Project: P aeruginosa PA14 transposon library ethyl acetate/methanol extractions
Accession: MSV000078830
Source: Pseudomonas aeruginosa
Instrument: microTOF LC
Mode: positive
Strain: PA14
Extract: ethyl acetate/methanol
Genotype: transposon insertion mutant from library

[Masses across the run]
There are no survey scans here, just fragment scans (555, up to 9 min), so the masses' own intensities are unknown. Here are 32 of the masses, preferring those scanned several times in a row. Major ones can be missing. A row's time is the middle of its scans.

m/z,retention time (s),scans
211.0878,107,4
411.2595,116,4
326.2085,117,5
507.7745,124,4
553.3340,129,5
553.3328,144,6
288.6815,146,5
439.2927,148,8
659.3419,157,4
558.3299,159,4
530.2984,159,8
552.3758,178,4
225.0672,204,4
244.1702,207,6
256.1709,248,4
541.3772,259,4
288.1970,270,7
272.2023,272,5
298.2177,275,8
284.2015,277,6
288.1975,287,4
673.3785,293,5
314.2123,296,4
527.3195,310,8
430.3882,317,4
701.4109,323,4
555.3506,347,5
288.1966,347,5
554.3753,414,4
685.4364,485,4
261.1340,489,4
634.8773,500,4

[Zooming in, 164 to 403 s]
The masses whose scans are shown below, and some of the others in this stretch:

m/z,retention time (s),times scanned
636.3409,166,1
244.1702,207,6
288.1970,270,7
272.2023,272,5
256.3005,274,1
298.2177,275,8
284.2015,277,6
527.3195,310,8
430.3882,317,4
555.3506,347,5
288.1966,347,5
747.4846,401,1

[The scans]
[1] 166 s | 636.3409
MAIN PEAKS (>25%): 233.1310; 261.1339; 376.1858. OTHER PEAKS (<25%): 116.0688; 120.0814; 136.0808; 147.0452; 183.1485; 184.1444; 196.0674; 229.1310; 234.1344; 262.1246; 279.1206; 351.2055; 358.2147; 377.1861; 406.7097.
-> C34H46N5O7+; most likely C34H45N5O7 as [M+H]+. No structure assigned. A better scan would help confirm this. Estimated probability 0.76.
Annotated peaks: 262.1246 C18H16NO+ | 184.1444 C9H18N3O+ | 183.1485 C10H19N2O+ | 147.0452 C9H7O2+ | 120.0814 C8H10N+

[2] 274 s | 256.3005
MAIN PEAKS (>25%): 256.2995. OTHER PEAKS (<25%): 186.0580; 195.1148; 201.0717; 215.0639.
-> Best ion formula, uncertain: C17H38N+.

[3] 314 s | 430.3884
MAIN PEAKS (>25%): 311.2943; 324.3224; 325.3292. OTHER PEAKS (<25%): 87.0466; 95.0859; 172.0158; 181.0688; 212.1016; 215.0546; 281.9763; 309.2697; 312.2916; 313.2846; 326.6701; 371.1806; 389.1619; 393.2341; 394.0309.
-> Best ion formula, uncertain: C25H52NO4+. Estimated probability 0.82.
Candidates, with the chance of each: 2-[2-[2-(methylamino)ethoxy]ethoxy]ethyl octadecanoate, CCCCCCCCCCCCCCCCCC(=O)OCCOCCOCCNC as [M+H]+: 18% | bis(2-hydroxyethyl)-methyl-(2-octadecanoyloxyethyl)azanium, CCCCCCCCCCCCCCCCCC(=O)OCC[N+](C)(CCO)CCO as [M]+: 4% | CCCCCCCCCCCCCCCCCC(=O)OCCN(C)CCOCCO as [M+H]+ (in silico): 4% | something else: 74%
Annotated peaks: 324.3224 C21H42NO+ (C4H10O3 lost) | 312.2916 C19H38NO2+ (C6H14O2 lost) | 311.2943 C20H39O2+ (C5H13NO2 lost) | 95.0859 C7H11+

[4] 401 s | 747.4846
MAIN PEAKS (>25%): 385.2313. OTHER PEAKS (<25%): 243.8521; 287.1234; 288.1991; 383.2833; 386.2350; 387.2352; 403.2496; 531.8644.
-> Best ion formula, uncertain: C44H68NaO8+. A better scan would help confirm this. Estimated probability 0.82.
Annotated peaks: 385.2313 C22H34NaO4+ | 287.1234 C15H20NaO4+

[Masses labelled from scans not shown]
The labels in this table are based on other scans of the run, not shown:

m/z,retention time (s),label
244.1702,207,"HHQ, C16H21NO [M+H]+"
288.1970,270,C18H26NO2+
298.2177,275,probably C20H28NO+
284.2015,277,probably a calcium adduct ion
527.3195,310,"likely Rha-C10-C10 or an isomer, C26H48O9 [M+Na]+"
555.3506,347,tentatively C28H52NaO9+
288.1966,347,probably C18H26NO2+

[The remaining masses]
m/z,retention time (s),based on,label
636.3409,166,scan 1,probably C34H45N5O7 [M+H]+
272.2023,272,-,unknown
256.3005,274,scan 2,tentatively C17H38N+
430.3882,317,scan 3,tentatively C25H52NO4+
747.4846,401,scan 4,tentatively C44H68NaO8+